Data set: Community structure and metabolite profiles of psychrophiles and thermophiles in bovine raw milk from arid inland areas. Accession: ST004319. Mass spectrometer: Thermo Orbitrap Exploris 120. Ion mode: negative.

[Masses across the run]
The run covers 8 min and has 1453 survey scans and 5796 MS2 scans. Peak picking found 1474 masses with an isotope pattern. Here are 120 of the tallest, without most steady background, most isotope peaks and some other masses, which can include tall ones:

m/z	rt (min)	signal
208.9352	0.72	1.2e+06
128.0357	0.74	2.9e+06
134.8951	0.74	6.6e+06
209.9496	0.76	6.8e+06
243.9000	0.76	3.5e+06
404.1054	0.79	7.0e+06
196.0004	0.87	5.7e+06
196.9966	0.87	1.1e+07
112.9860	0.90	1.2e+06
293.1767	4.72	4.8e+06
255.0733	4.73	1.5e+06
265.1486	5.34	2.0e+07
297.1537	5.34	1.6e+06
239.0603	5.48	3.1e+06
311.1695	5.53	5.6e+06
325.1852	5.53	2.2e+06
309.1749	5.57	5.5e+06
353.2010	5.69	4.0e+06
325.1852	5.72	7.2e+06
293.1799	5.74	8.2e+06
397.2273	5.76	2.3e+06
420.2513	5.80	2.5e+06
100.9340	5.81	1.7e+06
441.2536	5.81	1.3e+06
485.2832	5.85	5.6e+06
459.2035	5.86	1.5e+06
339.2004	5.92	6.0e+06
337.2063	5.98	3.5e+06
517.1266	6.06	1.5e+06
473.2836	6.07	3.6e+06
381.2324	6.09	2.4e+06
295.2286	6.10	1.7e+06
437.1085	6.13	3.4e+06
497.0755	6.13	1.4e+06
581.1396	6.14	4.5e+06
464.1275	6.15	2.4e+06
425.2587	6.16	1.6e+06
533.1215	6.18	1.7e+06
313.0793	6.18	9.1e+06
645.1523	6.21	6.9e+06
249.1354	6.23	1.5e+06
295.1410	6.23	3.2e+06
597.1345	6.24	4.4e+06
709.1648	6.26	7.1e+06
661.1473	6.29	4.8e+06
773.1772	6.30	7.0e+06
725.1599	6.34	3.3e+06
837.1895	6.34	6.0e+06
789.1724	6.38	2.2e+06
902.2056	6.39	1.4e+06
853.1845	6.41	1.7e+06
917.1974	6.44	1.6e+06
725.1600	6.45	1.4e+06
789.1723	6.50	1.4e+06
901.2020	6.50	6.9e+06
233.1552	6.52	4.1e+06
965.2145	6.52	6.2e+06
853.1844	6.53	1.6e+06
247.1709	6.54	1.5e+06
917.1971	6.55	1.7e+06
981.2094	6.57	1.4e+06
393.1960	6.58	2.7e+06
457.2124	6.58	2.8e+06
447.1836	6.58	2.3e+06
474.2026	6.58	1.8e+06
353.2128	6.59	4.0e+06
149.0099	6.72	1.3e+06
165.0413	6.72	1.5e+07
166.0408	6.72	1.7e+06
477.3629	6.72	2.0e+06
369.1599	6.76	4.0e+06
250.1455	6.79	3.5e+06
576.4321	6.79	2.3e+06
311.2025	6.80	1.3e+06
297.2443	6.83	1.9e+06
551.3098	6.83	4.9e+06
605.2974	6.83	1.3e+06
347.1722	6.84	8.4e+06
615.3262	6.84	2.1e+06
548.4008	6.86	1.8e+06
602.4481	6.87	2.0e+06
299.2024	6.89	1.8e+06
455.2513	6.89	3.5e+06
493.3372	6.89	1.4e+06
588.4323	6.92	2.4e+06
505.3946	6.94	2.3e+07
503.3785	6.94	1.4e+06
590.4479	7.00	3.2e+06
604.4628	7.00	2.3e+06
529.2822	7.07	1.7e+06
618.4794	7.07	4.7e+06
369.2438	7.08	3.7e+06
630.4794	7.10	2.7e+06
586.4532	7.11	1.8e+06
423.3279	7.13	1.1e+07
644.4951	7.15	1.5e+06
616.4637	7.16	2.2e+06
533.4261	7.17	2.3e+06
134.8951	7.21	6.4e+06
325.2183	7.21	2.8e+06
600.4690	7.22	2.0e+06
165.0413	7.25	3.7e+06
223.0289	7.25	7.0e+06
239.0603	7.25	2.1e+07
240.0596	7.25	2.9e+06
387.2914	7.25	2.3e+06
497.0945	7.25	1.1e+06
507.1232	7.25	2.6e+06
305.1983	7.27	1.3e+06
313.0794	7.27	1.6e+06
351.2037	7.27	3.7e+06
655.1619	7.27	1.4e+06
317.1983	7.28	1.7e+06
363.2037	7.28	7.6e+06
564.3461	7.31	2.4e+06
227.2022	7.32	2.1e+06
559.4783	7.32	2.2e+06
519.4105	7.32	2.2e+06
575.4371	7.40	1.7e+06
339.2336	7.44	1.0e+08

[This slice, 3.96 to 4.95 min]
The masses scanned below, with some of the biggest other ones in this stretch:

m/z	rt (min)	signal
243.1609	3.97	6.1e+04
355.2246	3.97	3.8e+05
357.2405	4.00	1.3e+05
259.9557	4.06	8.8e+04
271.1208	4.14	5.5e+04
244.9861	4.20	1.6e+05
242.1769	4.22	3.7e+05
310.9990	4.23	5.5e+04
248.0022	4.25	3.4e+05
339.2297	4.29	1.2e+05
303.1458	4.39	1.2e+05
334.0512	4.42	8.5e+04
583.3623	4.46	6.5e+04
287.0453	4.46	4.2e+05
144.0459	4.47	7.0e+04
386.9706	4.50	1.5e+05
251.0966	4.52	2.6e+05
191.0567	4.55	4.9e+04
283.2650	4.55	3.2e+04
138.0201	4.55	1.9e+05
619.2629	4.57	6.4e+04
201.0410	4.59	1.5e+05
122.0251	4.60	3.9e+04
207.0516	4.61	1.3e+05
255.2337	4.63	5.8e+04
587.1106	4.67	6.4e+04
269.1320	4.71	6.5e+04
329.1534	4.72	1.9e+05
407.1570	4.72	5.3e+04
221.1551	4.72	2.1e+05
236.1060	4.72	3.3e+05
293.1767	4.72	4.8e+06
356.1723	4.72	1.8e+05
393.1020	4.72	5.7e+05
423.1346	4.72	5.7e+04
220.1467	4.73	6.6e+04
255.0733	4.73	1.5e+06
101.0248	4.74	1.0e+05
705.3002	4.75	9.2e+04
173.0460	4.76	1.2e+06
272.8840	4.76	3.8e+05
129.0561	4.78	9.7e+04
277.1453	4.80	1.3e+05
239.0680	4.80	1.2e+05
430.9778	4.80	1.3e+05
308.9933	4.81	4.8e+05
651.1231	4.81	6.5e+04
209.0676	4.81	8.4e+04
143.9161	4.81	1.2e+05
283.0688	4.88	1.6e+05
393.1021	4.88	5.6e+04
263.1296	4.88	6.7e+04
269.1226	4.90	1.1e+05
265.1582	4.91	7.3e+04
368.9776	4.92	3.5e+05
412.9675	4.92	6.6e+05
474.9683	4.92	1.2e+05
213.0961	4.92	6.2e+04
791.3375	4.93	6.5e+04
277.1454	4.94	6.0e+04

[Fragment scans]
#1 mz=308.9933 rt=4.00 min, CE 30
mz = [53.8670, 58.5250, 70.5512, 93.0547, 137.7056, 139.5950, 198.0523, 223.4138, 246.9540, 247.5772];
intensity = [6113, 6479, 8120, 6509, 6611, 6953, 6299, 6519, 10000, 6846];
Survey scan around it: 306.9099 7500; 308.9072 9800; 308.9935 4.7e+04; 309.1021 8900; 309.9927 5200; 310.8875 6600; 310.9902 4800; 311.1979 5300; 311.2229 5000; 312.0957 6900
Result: Likely inorganic or metal-containing ion. This scan alone may not settle the call.

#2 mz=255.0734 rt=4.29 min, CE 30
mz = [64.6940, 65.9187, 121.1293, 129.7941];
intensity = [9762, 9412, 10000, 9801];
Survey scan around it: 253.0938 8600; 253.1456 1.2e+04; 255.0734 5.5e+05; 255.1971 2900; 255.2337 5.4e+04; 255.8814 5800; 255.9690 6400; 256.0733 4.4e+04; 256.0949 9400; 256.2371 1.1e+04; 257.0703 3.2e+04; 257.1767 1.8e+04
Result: Best ion formula, uncertain: C8H15O9-. Another ion of the same compound would help confirm this.

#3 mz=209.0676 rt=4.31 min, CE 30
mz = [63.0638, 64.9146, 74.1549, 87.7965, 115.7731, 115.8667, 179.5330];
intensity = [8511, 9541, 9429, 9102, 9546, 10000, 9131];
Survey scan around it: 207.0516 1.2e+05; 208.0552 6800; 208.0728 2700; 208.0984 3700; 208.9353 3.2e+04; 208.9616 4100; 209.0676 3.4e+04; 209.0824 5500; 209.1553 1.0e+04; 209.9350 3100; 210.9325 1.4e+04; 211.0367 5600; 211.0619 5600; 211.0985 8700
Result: Best ion formula, uncertain: C7H13O7-. This scan alone may not settle the call. Some main peaks are unassigned, so the spectrum may be mixed. The spectrum may be mixed.

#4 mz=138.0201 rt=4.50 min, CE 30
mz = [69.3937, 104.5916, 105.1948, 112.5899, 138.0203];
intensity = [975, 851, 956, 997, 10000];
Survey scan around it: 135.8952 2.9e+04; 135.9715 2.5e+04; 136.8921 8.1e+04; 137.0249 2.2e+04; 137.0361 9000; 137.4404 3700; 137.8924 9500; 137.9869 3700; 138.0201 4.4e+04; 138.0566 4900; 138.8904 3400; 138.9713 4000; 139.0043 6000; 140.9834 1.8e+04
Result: Ion formula C6H4NO3-; adduct and structure open. This scan alone may not settle the call.

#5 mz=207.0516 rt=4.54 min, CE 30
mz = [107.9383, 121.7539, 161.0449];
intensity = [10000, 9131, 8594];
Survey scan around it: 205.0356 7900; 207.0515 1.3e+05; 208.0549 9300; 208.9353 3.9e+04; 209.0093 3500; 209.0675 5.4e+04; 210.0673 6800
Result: Ion formula C7H11O7-; adduct and structure open. This scan alone may not settle the call. Some main peaks are unassigned, so the spectrum may be mixed.

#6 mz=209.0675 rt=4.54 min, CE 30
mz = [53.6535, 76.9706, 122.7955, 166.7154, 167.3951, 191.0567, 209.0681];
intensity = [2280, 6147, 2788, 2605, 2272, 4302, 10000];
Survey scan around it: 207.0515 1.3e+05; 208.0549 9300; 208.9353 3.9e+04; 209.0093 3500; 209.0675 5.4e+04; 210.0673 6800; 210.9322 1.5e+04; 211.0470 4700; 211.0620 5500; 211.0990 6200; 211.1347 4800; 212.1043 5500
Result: Best ion formula, uncertain: C7H13O7-. This scan alone may not settle the call. Some main peaks are unassigned, so the spectrum may be mixed.

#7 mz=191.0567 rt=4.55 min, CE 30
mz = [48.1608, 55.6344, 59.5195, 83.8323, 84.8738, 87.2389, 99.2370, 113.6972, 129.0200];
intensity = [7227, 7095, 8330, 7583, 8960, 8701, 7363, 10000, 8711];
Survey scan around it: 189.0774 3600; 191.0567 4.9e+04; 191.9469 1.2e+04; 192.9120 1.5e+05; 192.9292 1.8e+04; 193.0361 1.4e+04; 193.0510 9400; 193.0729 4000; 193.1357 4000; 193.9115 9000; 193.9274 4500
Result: Ion formula C7H11O6-; adduct and structure open. This scan alone may not settle the call. Some main peaks are unassigned, so the spectrum may be mixed.

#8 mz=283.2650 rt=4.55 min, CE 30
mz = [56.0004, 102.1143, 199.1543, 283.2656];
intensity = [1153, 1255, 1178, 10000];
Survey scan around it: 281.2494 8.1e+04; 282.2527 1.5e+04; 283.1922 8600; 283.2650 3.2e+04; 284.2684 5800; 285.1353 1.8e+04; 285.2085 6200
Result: Ion formula C18H35O2-; adduct and structure open.

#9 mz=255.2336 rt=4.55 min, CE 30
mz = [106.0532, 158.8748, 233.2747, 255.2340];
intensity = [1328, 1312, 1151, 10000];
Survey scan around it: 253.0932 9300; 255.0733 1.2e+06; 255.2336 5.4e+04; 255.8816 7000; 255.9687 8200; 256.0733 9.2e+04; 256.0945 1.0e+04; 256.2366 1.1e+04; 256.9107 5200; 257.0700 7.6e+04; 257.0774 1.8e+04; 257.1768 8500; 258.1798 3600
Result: Best ion formula, uncertain: C16H31O2-. The spectrum may be mixed.

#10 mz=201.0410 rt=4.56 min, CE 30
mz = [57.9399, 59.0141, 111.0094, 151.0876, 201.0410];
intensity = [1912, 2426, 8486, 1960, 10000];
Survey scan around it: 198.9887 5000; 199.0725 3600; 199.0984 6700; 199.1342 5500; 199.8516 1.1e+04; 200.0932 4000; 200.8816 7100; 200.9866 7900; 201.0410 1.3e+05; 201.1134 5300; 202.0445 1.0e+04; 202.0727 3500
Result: C8H9O6-; most likely C8H10O6 as [M-H]-. No structure assigned.
Peak assignments: 201.0410 precursor; 111.0094 C5H3O3- (loss of C3H6O3); 59.0141 C2H3O2- (loss of C6H6O4)
Chance of each structure for C8H10O6 [M-H]-: 0.28 [5-(2-hydroxyethyl)-2-oxo-1,3-dioxol-4-yl]methyl acetate, CC(=O)OCc1oc(=O)oc1CCO; 0.13 2-(1,2-dihydroxypropyl)-1,3-dioxepine-4,7-dione, CC(O)C(O)C1OC(=O)C=CC(=O)O1; 0.10 2-[2-(2-ethoxy-2-oxoethyl)-3-oxooxiran-2-yl]acetic acid, CCOC(=O)CC1(CC(=O)O)OC1=O; 0.49 not listed

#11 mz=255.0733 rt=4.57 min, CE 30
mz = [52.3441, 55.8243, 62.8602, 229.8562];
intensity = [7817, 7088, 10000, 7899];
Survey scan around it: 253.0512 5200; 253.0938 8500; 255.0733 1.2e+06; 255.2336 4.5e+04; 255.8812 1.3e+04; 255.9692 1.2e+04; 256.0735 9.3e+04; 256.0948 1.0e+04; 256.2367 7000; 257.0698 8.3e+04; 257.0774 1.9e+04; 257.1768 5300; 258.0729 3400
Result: Best ion formula, uncertain: C8H15O9-. Another ion of the same compound would help confirm this.

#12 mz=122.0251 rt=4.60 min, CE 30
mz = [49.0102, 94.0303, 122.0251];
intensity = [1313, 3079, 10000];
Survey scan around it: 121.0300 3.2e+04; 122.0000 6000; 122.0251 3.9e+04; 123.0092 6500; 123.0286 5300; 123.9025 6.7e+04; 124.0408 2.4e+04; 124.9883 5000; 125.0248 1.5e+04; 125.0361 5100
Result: C6H4NO2-; most likely C6H5NO2 as [M-H]-. No structure assigned. This scan alone may not settle the call.
Peak assignments: 122.0251 precursor; 94.0303 C5H4NO- (loss of CO)
Chance of each structure for C6H5NO2 [M-H]-: 0.14 5-iminocyclohex-3-ene-1,2-dione, N=C1C=CC(=O)C(=O)C1; 0.03 5-hydroxypyridine-2-carbaldehyde, O=Cc1ccc(O)cn1; 0.83 not listed

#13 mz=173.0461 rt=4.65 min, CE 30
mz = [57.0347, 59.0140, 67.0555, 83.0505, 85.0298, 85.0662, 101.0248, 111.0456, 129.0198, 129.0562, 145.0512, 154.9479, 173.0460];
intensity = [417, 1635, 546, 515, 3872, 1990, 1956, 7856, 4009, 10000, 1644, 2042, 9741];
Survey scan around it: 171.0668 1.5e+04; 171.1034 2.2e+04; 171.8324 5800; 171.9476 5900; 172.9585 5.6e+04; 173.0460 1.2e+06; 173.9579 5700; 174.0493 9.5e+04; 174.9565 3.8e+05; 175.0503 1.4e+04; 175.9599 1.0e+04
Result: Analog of 3-Hydroxyglutaric acid (O=C(O)CC(O)CC(=O)O); mass difference +26.0157, +C2H2. So [M-H]- of C7H10O5. Treat the relationship as a lead only.
Peak assignments: 173.0460 precursor; 129.0562 C6H9O3- (loss of CO2); 129.0198 C5H5O4- (loss of C2H4O); 111.0456 C6H7O2- (loss of CH2O3); 101.0248 C4H5O3- (loss of C3H4O2); 85.0662 C5H9O- (loss of C2O4); 85.0298 C4H5O2- (loss of C3H4O3); 83.0505 C5H7O- (loss of C2H2O4); 67.0555 C5H7- (loss of C2H2O5); 59.0140 C2H3O2- (loss of C5H6O3); 57.0347 C3H5O- (loss of C4H4O4)

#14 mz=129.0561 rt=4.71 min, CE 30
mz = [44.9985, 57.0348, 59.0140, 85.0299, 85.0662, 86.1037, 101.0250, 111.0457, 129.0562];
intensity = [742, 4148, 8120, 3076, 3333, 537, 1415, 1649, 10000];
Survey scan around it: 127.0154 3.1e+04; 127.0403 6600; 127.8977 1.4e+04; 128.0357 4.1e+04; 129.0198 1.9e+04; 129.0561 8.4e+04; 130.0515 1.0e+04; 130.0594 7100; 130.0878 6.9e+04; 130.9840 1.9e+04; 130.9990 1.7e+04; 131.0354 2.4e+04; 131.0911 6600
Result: Ion formula C6H9O3-; adduct and structure open.
Peak assignments: 129.0562 precursor; 111.0457 C6H7O2- (loss of H2O); 101.0250 C4H5O3- (loss of C2H4); 85.0662 C5H9O- (loss of CO2); 85.0299 C4H5O2- (loss of C2H4O); 59.0140 C2H3O2- (loss of C4H6O); 57.0348 C3H5O- (loss of C3H4O2); 44.9985 CHO2- (loss of C5H8O)

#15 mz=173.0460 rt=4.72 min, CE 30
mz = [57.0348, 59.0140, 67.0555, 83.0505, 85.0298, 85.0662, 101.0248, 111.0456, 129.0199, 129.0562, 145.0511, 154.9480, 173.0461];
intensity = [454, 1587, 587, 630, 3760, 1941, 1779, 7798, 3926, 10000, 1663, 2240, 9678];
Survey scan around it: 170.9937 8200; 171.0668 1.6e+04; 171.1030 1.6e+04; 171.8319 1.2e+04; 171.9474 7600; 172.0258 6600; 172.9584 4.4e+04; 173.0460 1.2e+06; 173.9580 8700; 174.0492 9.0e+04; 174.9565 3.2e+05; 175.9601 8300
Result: C7H9O5-; most likely C7H10O5 as [M-H]-. No structure assigned.
Peak assignments: 173.0461 precursor; 145.0511 C6H9O4- (loss of CO); 129.0562 C6H9O3- (loss of CO2); 129.0199 C5H5O4- (loss of C2H4O); 111.0456 C6H7O2- (loss of CH2O3); 101.0248 C4H5O3- (loss of C3H4O2); 85.0662 C5H9O- (loss of C2O4); 85.0298 C4H5O2- (loss of C3H4O3); 83.0505 C5H7O- (loss of C2H2O4); 67.0555 C5H7- (loss of C2H2O5); 59.0140 C2H3O2- (loss of C5H6O3); 57.0348 C3H5O- (loss of C4H4O4)
Chance of each structure for C7H10O5 [M-H]-: 0.30 2-Oxoheptanedioic acid, O=C(O)CCCCC(=O)C(=O)O; 0.05 C=C(C(=O)O)C(O)CCC(=O)O (in silico); 0.04 2-(2-oxoethyl)pentanedioic acid, O=CCC(CCC(=O)O)C(=O)O; 0.03 O=C(O)CCC1OC(=O)CC1O (in silico); 0.58 not listed

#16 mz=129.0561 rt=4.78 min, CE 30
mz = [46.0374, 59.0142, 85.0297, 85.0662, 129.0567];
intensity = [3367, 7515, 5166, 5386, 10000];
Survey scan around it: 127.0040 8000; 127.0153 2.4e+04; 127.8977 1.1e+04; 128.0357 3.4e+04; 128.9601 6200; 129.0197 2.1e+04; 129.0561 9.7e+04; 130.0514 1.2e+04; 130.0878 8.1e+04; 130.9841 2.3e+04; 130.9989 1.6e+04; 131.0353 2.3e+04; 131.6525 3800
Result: Ion formula C6H9O3-; adduct and structure open.
Peak assignments: 129.0567 precursor; 85.0662 C5H9O- (loss of CO2); 85.0297 C4H5O2- (loss of C2H4O); 59.0142 C2H3O2- (loss of C4H6O)

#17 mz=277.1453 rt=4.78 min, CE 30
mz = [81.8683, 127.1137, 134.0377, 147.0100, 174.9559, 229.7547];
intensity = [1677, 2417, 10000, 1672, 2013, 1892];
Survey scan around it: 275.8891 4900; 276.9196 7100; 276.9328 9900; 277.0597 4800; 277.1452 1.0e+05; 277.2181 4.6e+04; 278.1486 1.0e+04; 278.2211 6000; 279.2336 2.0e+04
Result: C16H21O4-; most likely C16H22O4 as [M-H]-. No structure assigned.
Peak assignments: 134.0377 C8H6O2-•; 127.1137 C8H15O- (loss of C8H6O3)
Chance of each structure for C16H22O4 [M-H]-: 0.17 MEHP, CCCCC(CC)COC(=O)c1ccccc1C(=O)O; 0.12 Octyl hydrogen phthalate, CCCCCCCCOC(=O)c1ccccc1C(=O)O; 0.71 not listed

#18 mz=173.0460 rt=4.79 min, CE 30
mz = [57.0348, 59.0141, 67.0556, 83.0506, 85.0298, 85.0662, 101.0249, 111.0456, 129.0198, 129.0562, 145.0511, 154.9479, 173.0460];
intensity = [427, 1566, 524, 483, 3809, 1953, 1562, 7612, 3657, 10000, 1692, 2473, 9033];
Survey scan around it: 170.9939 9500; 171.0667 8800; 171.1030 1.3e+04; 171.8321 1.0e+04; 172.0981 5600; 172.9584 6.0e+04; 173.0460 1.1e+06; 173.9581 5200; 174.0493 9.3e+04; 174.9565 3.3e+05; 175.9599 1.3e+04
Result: C7H9O5-; most likely C7H10O5 as [M-H]-. No structure assigned.
Peak assignments: 173.0460 precursor; 145.0511 C6H9O4- (loss of CO); 129.0562 C6H9O3- (loss of CO2); 129.0198 C5H5O4- (loss of C2H4O); 111.0456 C6H7O2- (loss of CH2O3); 101.0249 C4H5O3- (loss of C3H4O2); 85.0662 C5H9O- (loss of C2O4); 85.0298 C4H5O2- (loss of C3H4O3); 83.0506 C5H7O- (loss of C2H2O4); 67.0556 C5H7- (loss of C2H2O5); 59.0141 C2H3O2- (loss of C5H6O3); 57.0348 C3H5O- (loss of C4H4O4)
Chance of each structure for C7H10O5 [M-H]-: 0.30 2-Oxoheptanedioic acid, O=C(O)CCCCC(=O)C(=O)O; 0.05 C=C(C(=O)O)C(O)CCC(=O)O (in silico); 0.04 2-(2-oxoethyl)pentanedioic acid, O=CCC(CCC(=O)O)C(=O)O; 0.03 O=C(O)CCC1OC(=O)CC1O (in silico); 0.58 not listed

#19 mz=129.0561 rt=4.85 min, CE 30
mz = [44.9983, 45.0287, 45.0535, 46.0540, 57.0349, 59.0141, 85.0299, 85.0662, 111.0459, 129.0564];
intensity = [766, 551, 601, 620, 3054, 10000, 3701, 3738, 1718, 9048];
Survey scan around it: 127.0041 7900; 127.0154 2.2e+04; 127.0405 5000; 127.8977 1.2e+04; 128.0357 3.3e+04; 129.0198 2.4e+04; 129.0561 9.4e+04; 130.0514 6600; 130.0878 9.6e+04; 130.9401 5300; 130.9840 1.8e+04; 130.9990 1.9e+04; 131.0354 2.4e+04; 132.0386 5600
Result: Ion formula C6H9O3-; adduct and structure open.
Peak assignments: 129.0564 precursor; 111.0459 C6H7O2- (loss of H2O); 85.0662 C5H9O- (loss of CO2); 85.0299 C4H5O2- (loss of C2H4O); 59.0141 C2H3O2- (loss of C4H6O); 57.0349 C3H5O- (loss of C3H4O2); 44.9983 CHO2- (loss of C5H8O)

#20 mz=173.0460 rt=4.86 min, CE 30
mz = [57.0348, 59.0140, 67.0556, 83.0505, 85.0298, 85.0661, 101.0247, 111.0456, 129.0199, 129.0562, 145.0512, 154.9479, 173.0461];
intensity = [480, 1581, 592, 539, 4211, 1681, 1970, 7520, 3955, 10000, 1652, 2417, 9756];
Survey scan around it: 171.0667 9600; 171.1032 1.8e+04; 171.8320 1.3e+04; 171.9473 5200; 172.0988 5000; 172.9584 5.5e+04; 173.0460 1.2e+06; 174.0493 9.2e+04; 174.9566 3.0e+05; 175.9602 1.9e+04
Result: C7H9O5-; most likely C7H10O5 as [M-H]-. No structure assigned.
Peak assignments: 173.0461 precursor; 145.0512 C6H9O4- (loss of CO); 129.0562 C6H9O3- (loss of CO2); 129.0199 C5H5O4- (loss of C2H4O); 111.0456 C6H7O2- (loss of CH2O3); 101.0247 C4H5O3- (loss of C3H4O2); 85.0661 C5H9O- (loss of C2O4); 85.0298 C4H5O2- (loss of C3H4O3); 83.0505 C5H7O- (loss of C2H2O4); 67.0556 C5H7- (loss of C2H2O5); 59.0140 C2H3O2- (loss of C5H6O3); 57.0348 C3H5O- (loss of C4H4O4)
Chance of each structure for C7H10O5 [M-H]-: 0.30 2-Oxoheptanedioic acid, O=C(O)CCCCC(=O)C(=O)O; 0.05 C=C(C(=O)O)C(O)CCC(=O)O (in silico); 0.04 2-(2-oxoethyl)pentanedioic acid, O=CCC(CCC(=O)O)C(=O)O; 0.03 O=C(O)CCC1OC(=O)CC1O (in silico); 0.58 not listed

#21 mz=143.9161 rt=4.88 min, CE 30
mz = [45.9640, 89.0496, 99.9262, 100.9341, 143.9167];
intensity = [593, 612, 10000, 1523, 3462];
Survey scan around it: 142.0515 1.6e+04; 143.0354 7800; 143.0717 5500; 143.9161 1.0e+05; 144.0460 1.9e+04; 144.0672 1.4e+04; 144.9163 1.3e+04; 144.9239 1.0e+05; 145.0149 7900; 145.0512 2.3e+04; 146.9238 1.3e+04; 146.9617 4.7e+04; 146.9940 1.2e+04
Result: Likely inorganic or metal-containing ion.

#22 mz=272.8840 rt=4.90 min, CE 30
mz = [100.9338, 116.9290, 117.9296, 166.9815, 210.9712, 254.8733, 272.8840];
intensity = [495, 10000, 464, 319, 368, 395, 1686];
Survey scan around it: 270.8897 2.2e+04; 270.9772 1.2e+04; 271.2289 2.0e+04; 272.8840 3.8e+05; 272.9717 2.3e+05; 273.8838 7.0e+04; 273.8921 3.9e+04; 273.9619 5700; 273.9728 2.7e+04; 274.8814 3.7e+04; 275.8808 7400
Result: Likely inorganic or metal-containing ion.

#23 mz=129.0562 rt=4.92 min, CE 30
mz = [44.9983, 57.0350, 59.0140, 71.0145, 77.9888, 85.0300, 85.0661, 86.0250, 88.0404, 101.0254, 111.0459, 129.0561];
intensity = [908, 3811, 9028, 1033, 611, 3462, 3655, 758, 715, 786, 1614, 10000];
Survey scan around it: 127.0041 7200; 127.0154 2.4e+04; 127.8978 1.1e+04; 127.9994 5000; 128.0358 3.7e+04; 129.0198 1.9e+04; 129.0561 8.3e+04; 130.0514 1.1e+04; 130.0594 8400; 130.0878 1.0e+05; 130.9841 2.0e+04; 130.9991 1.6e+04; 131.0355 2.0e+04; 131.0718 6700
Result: Ion formula C6H9O3-; adduct and structure open.
Peak assignments: 129.0561 precursor; 111.0459 C6H7O2- (loss of H2O); 101.0254 C4H5O3- (loss of C2H4); 85.0661 C5H9O- (loss of CO2); 85.0300 C4H5O2- (loss of C2H4O); 71.0145 C3H3O2- (loss of C3H6O); 59.0140 C2H3O2- (loss of C4H6O); 57.0350 C3H5O- (loss of C3H4O2); 44.9983 CHO2- (loss of C5H8O)

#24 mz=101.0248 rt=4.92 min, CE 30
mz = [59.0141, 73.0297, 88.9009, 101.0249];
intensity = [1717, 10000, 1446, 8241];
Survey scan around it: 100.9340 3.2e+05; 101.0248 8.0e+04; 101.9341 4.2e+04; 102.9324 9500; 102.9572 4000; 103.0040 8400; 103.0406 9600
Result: Ion formula C4H5O3-; adduct and structure open.
Peak assignments: 101.0249 precursor; 73.0297 C3H5O2- (loss of CO); 59.0141 C2H3O2- (loss of C2H2O)

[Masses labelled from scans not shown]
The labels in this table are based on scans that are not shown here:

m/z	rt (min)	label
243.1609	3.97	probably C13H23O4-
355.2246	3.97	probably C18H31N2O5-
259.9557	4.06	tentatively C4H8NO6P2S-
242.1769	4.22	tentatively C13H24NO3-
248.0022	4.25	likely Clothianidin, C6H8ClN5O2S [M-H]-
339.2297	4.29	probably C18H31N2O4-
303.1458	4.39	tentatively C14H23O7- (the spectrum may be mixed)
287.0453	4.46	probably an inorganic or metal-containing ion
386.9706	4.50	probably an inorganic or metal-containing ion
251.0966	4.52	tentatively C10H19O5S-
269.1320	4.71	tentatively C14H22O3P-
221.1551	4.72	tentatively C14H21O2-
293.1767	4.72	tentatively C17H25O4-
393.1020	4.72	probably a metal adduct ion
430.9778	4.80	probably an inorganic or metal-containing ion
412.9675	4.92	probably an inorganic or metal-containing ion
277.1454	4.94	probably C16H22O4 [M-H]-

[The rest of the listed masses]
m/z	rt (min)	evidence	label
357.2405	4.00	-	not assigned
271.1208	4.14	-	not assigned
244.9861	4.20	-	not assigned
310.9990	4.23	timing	probably [M+NO3]- of the molecule that gives 248.0022 (likely Clothianidin)
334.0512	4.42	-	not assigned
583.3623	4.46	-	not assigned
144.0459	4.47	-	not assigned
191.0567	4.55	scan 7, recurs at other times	probably C7H11O6- (the spectrum may be mixed) (perhaps background, or a peak's tail)
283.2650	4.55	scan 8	probably C18H35O2-
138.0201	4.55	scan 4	probably C6H4NO3-
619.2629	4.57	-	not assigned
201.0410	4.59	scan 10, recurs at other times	probably C8H10O6 [M-H]- (perhaps background, or a peak's tail)
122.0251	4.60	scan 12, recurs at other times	probably C6H5NO2 [M-H]- (perhaps background, or a peak's tail)
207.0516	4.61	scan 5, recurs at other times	probably C7H11O7- (the spectrum may be mixed) (perhaps background, or a peak's tail)
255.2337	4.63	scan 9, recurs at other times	tentatively C16H31O2- (the spectrum may be mixed) (perhaps background, or a peak's tail)
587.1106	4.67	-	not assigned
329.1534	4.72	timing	probably [M+Cl]- of the molecule that gives 293.1767 (tentatively C17H26O4)
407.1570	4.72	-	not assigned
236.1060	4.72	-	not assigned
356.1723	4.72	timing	probably [M+NO3]- of the molecule that gives 293.1767 (tentatively C17H26O4)
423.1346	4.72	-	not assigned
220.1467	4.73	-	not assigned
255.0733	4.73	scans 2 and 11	tentatively C8H15O9-
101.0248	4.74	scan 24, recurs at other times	C4H5O3- (perhaps background, or a peak's tail)
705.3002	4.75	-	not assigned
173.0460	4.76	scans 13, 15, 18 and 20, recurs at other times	probably C7H10O5 [M-H]- (perhaps background, or a peak's tail)
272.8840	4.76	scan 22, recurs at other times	probably an inorganic or metal-containing ion (perhaps background, or a peak's tail)
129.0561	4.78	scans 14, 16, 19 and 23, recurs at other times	C6H9O3- (perhaps background, or a peak's tail)
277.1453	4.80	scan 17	probably C16H22O4 [M-H]-
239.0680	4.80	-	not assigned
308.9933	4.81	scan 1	probably an inorganic or metal-containing ion
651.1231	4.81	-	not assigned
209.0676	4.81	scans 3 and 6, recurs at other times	tentatively C7H13O7- (the spectrum may be mixed) (perhaps background, or a peak's tail)
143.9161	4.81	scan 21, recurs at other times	probably an inorganic or metal-containing ion (perhaps background, or a peak's tail)
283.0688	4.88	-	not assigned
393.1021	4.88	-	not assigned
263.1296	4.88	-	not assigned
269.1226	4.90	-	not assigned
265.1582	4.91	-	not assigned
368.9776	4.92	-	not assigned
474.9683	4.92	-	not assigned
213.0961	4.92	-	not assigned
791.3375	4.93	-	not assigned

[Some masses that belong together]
- At 4.25 min, 2 masses probably come from one molecule, likely Clothianidin (C6H8ClN5O2S): 248.0022 [M-H]- and 310.9990 [M+NO3]-.
- At 4.72 min, 3 masses probably come from one molecule, C17H26O4: 293.1767 [M-H]-, 329.1534 [M+Cl]- and 356.1723 [M+NO3]-.